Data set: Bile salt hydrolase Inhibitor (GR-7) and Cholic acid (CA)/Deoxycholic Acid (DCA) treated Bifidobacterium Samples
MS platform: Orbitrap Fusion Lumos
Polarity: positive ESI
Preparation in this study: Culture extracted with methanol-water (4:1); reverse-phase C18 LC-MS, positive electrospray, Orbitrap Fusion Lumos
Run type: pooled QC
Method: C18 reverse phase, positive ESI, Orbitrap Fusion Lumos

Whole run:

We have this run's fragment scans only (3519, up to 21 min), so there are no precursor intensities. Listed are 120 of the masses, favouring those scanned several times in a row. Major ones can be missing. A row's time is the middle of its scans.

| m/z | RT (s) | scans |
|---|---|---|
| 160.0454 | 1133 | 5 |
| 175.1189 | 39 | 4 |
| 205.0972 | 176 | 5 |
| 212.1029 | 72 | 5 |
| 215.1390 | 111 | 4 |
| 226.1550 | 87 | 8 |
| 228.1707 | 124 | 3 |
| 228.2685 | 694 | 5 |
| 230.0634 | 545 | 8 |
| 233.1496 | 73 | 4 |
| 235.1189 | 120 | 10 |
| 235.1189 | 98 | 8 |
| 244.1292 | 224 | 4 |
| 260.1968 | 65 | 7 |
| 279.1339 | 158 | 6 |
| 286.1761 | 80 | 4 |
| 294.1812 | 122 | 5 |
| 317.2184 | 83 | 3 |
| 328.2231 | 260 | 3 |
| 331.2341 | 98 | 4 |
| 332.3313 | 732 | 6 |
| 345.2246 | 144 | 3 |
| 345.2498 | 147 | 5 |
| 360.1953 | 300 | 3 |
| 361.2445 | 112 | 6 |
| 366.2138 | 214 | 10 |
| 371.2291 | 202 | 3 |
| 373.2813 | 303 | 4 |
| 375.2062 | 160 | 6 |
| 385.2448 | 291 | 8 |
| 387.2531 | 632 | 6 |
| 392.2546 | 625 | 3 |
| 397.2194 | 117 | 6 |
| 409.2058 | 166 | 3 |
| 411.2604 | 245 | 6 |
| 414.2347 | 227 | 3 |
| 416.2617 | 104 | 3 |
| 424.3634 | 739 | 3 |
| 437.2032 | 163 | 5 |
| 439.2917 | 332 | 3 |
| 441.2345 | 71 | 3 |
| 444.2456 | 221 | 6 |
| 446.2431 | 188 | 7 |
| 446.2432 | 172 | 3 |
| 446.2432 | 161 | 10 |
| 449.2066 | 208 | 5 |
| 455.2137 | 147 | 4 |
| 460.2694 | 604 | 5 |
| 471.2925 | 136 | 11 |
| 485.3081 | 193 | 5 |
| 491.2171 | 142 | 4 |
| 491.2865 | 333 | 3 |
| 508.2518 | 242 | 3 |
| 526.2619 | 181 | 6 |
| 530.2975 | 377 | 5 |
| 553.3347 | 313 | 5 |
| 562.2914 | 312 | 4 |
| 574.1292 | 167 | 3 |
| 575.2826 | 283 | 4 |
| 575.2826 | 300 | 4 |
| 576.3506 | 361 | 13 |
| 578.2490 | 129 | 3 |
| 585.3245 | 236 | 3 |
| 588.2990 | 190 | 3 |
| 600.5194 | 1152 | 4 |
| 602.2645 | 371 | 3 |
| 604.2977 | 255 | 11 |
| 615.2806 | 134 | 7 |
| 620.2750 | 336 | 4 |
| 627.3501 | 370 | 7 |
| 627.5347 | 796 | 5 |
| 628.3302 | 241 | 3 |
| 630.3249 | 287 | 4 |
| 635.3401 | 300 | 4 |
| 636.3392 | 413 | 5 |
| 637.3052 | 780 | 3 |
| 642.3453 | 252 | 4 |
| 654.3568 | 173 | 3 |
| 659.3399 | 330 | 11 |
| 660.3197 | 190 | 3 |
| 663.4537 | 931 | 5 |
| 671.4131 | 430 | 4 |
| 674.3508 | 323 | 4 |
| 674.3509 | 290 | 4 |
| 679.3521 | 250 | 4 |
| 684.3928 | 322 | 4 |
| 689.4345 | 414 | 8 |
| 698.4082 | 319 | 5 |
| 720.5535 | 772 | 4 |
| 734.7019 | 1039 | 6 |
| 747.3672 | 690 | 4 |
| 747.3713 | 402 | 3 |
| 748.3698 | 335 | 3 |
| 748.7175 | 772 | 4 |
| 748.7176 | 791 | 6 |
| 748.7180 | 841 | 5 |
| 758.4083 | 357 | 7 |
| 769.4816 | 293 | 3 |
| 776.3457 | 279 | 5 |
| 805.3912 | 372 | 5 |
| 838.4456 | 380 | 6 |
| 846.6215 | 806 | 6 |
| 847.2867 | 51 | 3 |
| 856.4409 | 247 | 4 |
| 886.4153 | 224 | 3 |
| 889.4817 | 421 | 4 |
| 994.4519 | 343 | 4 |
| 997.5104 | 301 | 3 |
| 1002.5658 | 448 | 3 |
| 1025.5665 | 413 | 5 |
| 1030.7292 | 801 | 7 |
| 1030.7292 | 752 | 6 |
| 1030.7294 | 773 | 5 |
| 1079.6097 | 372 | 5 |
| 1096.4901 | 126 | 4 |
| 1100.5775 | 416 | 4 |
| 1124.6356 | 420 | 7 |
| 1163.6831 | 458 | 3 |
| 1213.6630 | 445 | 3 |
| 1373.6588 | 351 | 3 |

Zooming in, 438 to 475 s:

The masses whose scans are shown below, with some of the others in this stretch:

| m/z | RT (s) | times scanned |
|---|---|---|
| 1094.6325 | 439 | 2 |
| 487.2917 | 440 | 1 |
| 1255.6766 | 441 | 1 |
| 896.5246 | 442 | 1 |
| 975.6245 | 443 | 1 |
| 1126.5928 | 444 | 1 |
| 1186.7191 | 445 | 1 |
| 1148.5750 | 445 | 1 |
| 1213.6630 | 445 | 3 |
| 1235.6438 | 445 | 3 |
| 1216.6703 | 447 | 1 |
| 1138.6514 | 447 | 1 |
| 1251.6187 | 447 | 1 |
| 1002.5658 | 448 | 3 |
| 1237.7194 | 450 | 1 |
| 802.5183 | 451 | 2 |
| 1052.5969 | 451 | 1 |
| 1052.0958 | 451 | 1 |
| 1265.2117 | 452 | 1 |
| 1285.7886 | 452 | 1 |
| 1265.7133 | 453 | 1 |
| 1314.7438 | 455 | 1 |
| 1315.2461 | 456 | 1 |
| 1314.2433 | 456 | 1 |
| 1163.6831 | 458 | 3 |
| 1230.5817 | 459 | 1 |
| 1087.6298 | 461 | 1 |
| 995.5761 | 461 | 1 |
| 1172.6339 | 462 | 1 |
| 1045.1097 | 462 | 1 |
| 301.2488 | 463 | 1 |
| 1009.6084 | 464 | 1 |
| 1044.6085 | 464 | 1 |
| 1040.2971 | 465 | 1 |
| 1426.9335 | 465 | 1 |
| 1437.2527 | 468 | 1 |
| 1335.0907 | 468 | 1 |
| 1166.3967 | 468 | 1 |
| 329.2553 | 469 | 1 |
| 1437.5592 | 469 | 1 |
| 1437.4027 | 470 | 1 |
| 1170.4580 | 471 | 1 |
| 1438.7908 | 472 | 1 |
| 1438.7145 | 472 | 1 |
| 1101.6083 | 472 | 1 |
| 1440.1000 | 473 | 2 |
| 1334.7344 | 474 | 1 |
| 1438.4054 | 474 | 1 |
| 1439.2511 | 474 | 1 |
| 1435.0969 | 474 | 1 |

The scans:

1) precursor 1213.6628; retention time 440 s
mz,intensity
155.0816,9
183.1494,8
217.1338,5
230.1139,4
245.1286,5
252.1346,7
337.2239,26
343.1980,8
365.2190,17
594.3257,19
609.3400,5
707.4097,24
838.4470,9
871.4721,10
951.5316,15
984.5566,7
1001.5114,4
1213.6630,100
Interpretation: [M+H]+ of C61H88N12O14; a weak lead is CCC(C)C(NC(=O)C1CCCN1C(=O)CNC(=O)C1CCCN1C(=O)C(Cc1ccccc1)NC(=O)C1CCCN1C(=O)C(Cc1ccc(O)cc1)NC(=O)C(NC(=O)C(N)CC(C)C)C(C)C)C(=O)N1CCCC1C(=O)NC(CC(N)=O)C(=O)O or something close to it.
Peak formulas, by exact mass: 155.0816 C7H11N2O2+; 183.1494 C10H19N2O+; 217.1338 C13H17N2O+; 245.1286 C14H17N2O2+; 252.1346 C12H18N3O3+; 337.2239 C17H29N4O3+; 1213.6630 C61H89N12O14+ (precursor)

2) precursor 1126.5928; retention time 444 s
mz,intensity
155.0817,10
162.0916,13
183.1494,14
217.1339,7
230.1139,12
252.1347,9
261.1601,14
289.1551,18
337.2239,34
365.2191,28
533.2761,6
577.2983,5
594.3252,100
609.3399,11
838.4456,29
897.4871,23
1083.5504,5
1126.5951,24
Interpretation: Best ion formula, uncertain: C57H80N11O13+.
Peak formulas, by exact mass: 155.0817 C7H11N2O2+; 162.0916 C10H12NO+; 183.1494 C10H19N2O+; 217.1339 C13H17N2O+; 252.1347 C12H18N3O3+; 261.1601 C15H21N2O2+; 289.1551 C16H21N2O3+; 337.2239 C17H29N4O3+; 1083.5504 C55H75N10O13+ (C2H5N lost); 1126.5951 C57H80N11O13+ (precursor)

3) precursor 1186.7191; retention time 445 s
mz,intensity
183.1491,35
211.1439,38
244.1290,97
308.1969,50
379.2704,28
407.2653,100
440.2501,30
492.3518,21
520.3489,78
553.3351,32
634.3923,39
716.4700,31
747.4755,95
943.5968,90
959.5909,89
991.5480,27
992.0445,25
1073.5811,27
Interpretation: C57H96N13O14+; most likely C57H95N13O14 as [M+H]+. No structure assigned.
Peak formulas, by exact mass: 183.1491 C10H19N2O+; 211.1439 C11H19N2O2+; 244.1290 C10H18N3O4+; 308.1969 C16H26N3O3+; 379.2704 C20H35N4O3+; 440.2501 C20H34N5O6+; 492.3518 C25H50NO8+; 959.5909 C47H79N10O11+; 991.5480 C46H75N10O14+ (C11H21N3 lost)

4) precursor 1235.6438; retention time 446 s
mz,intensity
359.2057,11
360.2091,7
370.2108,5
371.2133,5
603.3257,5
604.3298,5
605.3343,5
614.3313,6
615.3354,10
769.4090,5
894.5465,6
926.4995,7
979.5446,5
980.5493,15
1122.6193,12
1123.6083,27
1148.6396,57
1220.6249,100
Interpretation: Elutes with scan 1, and the two masses fit one molecule, C61H88N12O14, as [M+H]+ there and [M+Na]+ here. So this ion is probably C61H88N12NaO14+.
Peak formulas, by exact mass: 1148.6396 C60H84N12O11+•

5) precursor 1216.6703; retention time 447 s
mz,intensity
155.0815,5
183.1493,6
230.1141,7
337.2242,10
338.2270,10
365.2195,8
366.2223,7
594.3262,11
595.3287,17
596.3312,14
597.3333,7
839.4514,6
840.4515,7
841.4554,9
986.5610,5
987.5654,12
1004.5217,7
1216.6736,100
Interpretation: By mass alone: 155.0815 C7H11N2O2+.

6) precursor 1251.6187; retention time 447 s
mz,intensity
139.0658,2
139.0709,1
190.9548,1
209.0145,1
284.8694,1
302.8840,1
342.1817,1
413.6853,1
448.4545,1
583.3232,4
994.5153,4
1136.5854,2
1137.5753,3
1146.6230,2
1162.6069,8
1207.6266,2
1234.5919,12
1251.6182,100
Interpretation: Appears at about the same time as scan 1, and the two masses fit one molecule, C61H88N12O14, as [M+H]+ there and [M+K]+ here. The ion is then C61H88KN12O14+.
Peak formulas, by exact mass: 139.0709 C3H11N2O4+; 1162.6069 C59H85KN11O11+ (C2H3NO3 lost); 1207.6266 C60H88KN12O12+ (CO2 lost); 1234.5919 C61H85KN11O14+ (NH3 lost); 1251.6182 C61H88KN12O14+ (precursor)

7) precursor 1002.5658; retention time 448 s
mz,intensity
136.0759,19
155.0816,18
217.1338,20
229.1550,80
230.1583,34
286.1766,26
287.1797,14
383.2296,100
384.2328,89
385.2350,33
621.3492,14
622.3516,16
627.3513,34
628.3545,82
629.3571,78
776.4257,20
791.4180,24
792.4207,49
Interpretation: C52H76N9O11+; most likely C52H75N9O11 as [M+H]+. No structure assigned. A better scan would help confirm this.
Peak formulas, by exact mass: 136.0759 C8H10NO+; 155.0816 C7H11N2O2+; 217.1338 C13H17N2O+; 229.1550 C11H21N2O3+; 287.1797 C22H23+; 776.4257 C47H58N3O7+; 791.4180 C36H57N9O11+•; 792.4207 C47H58N3O8+

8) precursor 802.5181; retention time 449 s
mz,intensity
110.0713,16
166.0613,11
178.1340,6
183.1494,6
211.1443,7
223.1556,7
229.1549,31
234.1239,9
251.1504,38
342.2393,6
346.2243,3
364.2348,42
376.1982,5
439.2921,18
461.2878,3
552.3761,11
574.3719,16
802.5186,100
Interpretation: [M+H]+ of C40H67N9O8; a weak lead is CC(C)CC(N)C(=O)NC(Cc1cnc[nH]1)C(=O)NC(CC(C)C)C(=O)N1CCCC1C(=O)NC(CC(C)C)C(=O)N1CCCC1C(=O)NC(CC(C)C)C(=O)O or something close to it. Class: Polypeptides.
Peak formulas, by exact mass: 110.0713 C5H8N3+; 166.0613 C7H8N3O2+; 178.1340 C10H16N3+; 183.1494 C10H19N2O+; 211.1443 C11H19N2O2+; 223.1556 C11H19N4O+; 229.1549 C11H21N2O3+; 234.1239 C12H16N3O2+; 251.1504 C12H19N4O2+; 346.2243 C18H28N5O2+; 364.2348 C18H30N5O3+; 802.5186 C40H68N9O8+ (precursor)

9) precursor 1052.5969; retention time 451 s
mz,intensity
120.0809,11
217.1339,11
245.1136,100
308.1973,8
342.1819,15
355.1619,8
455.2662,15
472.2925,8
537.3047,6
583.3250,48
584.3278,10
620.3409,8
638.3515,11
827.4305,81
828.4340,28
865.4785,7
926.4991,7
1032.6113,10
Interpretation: By mass alone: 120.0809 C8H10N+.

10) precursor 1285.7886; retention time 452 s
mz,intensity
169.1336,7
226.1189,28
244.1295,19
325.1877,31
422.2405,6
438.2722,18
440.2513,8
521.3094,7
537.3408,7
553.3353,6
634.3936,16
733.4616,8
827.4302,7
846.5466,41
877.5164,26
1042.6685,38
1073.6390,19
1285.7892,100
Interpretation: By mass alone: 169.1336 C9H17N2O+.

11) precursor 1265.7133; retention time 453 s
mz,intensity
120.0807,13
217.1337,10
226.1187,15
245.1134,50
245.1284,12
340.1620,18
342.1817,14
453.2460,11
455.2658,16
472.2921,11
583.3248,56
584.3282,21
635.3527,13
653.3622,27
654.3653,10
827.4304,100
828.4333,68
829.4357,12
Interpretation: By mass alone: 120.0807 C8H10N+.

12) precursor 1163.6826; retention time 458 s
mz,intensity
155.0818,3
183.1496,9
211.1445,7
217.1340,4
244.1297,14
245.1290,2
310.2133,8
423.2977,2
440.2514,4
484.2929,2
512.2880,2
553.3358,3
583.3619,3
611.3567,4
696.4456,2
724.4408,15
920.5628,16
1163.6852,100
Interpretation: By mass alone: 155.0818 C7H11N2O2+.

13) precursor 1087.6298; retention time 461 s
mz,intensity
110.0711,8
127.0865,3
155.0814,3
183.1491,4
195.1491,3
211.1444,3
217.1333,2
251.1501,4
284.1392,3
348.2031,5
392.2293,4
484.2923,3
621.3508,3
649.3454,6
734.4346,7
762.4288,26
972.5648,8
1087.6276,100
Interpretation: By mass alone: 155.0814 C7H11N2O2+, 127.0865 C6H11N2O+, 110.0711 C5H8N3+.

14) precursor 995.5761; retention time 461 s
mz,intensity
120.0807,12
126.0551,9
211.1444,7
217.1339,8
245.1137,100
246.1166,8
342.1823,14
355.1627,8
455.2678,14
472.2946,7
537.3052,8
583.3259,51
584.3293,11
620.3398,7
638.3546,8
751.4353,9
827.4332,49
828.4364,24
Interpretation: By mass alone: 126.0551 C6H8NO2+, 120.0807 C8H10N+.

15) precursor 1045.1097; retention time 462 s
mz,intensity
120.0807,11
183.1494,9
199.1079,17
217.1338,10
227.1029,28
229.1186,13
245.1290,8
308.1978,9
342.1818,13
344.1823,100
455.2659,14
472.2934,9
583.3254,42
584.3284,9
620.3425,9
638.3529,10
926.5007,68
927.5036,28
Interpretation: By mass alone: 120.0807 C8H10N+.

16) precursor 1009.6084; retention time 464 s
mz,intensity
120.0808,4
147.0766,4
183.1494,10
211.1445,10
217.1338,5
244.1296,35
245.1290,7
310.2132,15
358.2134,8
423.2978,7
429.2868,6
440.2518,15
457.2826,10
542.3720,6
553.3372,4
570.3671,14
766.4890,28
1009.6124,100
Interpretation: By mass alone: 147.0766 C5H11N2O3+, 120.0808 C8H10N+.

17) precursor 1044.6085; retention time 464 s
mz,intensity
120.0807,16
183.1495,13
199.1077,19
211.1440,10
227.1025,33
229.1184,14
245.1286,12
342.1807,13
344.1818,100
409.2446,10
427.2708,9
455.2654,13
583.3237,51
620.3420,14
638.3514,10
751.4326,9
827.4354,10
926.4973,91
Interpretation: By mass alone: 120.0807 C8H10N+.

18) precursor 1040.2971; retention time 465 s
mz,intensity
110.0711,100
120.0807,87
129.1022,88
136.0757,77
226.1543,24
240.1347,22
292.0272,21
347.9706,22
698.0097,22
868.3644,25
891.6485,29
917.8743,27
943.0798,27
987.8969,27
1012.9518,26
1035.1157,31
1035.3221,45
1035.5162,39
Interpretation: By mass alone: 136.0757 C8H10NO+, 129.1022 C6H13N2O+, 120.0807 C8H10N+, 110.0711 C5H8N3+.

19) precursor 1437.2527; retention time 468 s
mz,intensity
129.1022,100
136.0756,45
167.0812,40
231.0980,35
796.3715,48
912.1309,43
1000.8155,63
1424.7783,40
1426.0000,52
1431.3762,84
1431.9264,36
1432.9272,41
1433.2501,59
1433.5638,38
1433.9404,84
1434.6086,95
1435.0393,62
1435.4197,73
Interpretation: By mass alone: 167.0812 C8H11N2O2+, 136.0756 C8H10NO+, 129.1022 C6H13N2O+.

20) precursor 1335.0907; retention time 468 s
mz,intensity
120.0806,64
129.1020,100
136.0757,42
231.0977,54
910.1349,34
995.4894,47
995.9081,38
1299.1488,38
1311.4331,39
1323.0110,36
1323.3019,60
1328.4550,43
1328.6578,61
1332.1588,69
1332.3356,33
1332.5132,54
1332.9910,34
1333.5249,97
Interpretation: By mass alone: 136.0757 C8H10NO+, 129.1020 C6H13N2O+, 120.0806 C8H10N+.

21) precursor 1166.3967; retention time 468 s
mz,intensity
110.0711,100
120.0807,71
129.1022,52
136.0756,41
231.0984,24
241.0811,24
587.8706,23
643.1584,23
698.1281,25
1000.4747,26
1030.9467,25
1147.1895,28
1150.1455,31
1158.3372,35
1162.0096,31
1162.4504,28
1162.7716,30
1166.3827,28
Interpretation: By mass alone: 136.0756 C8H10NO+, 129.1022 C6H13N2O+, 120.0807 C8H10N+, 110.0711 C5H8N3+.

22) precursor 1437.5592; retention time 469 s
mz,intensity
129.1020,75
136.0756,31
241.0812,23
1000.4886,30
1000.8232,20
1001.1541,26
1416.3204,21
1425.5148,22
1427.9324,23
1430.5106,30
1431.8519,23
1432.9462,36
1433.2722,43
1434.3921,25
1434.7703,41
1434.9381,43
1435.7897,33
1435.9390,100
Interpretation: By mass alone: 136.0756 C8H10NO+, 129.1020 C6H13N2O+.

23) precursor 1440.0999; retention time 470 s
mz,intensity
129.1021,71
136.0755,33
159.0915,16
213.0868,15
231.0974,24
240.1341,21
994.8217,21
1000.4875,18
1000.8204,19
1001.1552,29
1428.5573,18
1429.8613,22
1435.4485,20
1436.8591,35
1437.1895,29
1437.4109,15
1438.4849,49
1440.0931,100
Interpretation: By mass alone: 159.0915 C10H11N2+, 136.0755 C8H10NO+, 129.1021 C6H13N2O+.

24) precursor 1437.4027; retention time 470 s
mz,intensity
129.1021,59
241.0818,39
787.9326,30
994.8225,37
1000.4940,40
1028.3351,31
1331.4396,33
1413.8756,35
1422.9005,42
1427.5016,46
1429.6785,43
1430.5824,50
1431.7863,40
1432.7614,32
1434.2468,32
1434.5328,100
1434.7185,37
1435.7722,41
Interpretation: By mass alone: 129.1021 C6H13N2O+.

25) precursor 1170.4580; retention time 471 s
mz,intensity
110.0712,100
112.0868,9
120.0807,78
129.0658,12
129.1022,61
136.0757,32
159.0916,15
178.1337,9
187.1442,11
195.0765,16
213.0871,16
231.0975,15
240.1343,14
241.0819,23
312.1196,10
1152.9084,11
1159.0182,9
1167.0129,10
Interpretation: By mass alone: 159.0916 C10H11N2+, 136.0757 C8H10NO+, 129.1022 C6H13N2O+, 129.0658 C5H9N2O2+, 120.0807 C8H10N+, 112.0868 C5H10N3+, 110.0712 C5H8N3+.

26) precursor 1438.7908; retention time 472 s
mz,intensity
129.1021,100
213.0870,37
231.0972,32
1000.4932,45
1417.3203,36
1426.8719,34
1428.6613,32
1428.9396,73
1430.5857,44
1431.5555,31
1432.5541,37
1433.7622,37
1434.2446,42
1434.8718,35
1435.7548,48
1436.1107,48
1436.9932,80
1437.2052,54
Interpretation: By mass alone: 129.1021 C6H13N2O+.

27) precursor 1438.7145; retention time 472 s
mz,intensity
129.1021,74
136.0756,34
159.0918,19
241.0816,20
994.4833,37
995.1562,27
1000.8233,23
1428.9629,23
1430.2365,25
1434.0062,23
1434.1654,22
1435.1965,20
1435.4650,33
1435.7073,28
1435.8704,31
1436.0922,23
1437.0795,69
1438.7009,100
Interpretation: By mass alone: 159.0918 C10H11N2+, 136.0756 C8H10NO+, 129.1021 C6H13N2O+.

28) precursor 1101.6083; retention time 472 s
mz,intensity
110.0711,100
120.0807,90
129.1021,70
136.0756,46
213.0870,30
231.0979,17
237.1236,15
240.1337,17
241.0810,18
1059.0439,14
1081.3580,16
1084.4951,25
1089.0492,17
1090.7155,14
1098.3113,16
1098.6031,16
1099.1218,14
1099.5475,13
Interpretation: By mass alone: 136.0756 C8H10NO+, 129.1021 C6H13N2O+, 120.0807 C8H10N+, 110.0711 C5H8N3+.

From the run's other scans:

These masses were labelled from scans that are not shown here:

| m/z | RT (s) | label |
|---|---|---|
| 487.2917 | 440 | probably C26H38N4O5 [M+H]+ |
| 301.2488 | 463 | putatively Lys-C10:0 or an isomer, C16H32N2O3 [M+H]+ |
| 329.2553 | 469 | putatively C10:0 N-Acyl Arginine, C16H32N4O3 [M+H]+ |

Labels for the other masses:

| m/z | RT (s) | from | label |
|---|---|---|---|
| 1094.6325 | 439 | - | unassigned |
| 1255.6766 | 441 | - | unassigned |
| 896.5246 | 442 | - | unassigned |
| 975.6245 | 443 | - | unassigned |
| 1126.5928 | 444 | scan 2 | tentatively C57H80N11O13+ |
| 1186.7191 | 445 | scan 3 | probably C57H95N13O14 [M+H]+ |
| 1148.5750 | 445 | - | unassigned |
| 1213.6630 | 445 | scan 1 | tentatively CCC(C)C(NC(=O)C1CCCN1C(=O)CNC(=O)C1CCCN1C(=O)C(Cc1ccccc1)NC(=O)C1CCCN1C(=O)C(Cc1ccc(O)cc1)NC(=O)C(NC(=O)C(N)CC(C)C)C(C)C)C(=O)N1CCCC1C(=O)NC(CC(N)=O)C(=O)O or an isomer, C61H88N12O14 [M+H]+ |
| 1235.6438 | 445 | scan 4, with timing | probably [M+Na]+ of the molecule that gives 1213.6630 (C61H88N12O14) |
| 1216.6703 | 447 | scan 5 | unassigned |
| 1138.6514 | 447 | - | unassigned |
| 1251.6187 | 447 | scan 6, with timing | probably [M+K]+ of the molecule that gives 1213.6630 (C61H88N12O14) |
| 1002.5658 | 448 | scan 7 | probably C52H75N9O11 [M+H]+ |
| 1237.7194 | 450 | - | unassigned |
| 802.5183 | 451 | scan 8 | tentatively CC(C)CC(N)C(=O)NC(Cc1cnc[nH]1)C(=O)NC(CC(C)C)C(=O)N1CCCC1C(=O)NC(CC(C)C)C(=O)N1CCCC1C(=O)NC(CC(C)C)C(=O)O or an isomer, C40H67N9O8 [M+H]+ |
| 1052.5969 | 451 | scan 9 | unassigned |
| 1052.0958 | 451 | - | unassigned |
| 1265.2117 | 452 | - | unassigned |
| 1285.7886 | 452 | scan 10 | unassigned |
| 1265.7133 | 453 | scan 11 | unassigned |
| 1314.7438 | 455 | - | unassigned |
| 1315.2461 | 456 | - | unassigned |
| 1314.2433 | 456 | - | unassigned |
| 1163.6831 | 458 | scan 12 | unassigned |
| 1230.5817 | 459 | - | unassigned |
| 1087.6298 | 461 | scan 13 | unassigned |
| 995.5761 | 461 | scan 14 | unassigned |
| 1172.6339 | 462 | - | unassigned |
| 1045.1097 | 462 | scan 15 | unassigned |
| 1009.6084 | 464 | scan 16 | unassigned |
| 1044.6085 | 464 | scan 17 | unassigned |
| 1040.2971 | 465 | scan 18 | unassigned |
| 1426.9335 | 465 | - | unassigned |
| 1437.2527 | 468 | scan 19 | unassigned |
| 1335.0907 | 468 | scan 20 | unassigned |
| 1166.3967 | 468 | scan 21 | unassigned |
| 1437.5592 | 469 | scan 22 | unassigned |
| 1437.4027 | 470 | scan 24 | unassigned |
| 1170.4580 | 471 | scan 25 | unassigned |
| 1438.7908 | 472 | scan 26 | unassigned |
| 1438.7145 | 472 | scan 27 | unassigned |
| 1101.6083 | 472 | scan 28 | unassigned |
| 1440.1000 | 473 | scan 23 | unassigned |
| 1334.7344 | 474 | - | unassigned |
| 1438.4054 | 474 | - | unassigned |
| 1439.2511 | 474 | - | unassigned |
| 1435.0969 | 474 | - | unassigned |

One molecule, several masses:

- At 445 s, 3 masses probably come from one molecule, tentatively CCC(C)C(NC(=O)C1CCCN1C(=O)CNC(=O)C1CCCN1C(=O)C(Cc1ccccc1)NC(=O)C1CCCN1C(=O)C(Cc1ccc(O)cc1)NC(=O)C(NC(=O)C(N)CC(C)C)C(C)C)C(=O)N1CCCC1C(=O)NC(CC(N)=O)C(=O)O or an isomer (C61H88N12O14): 1213.6630 [M+H]+, 1235.6438 [M+Na]+ and 1251.6187 [M+K]+.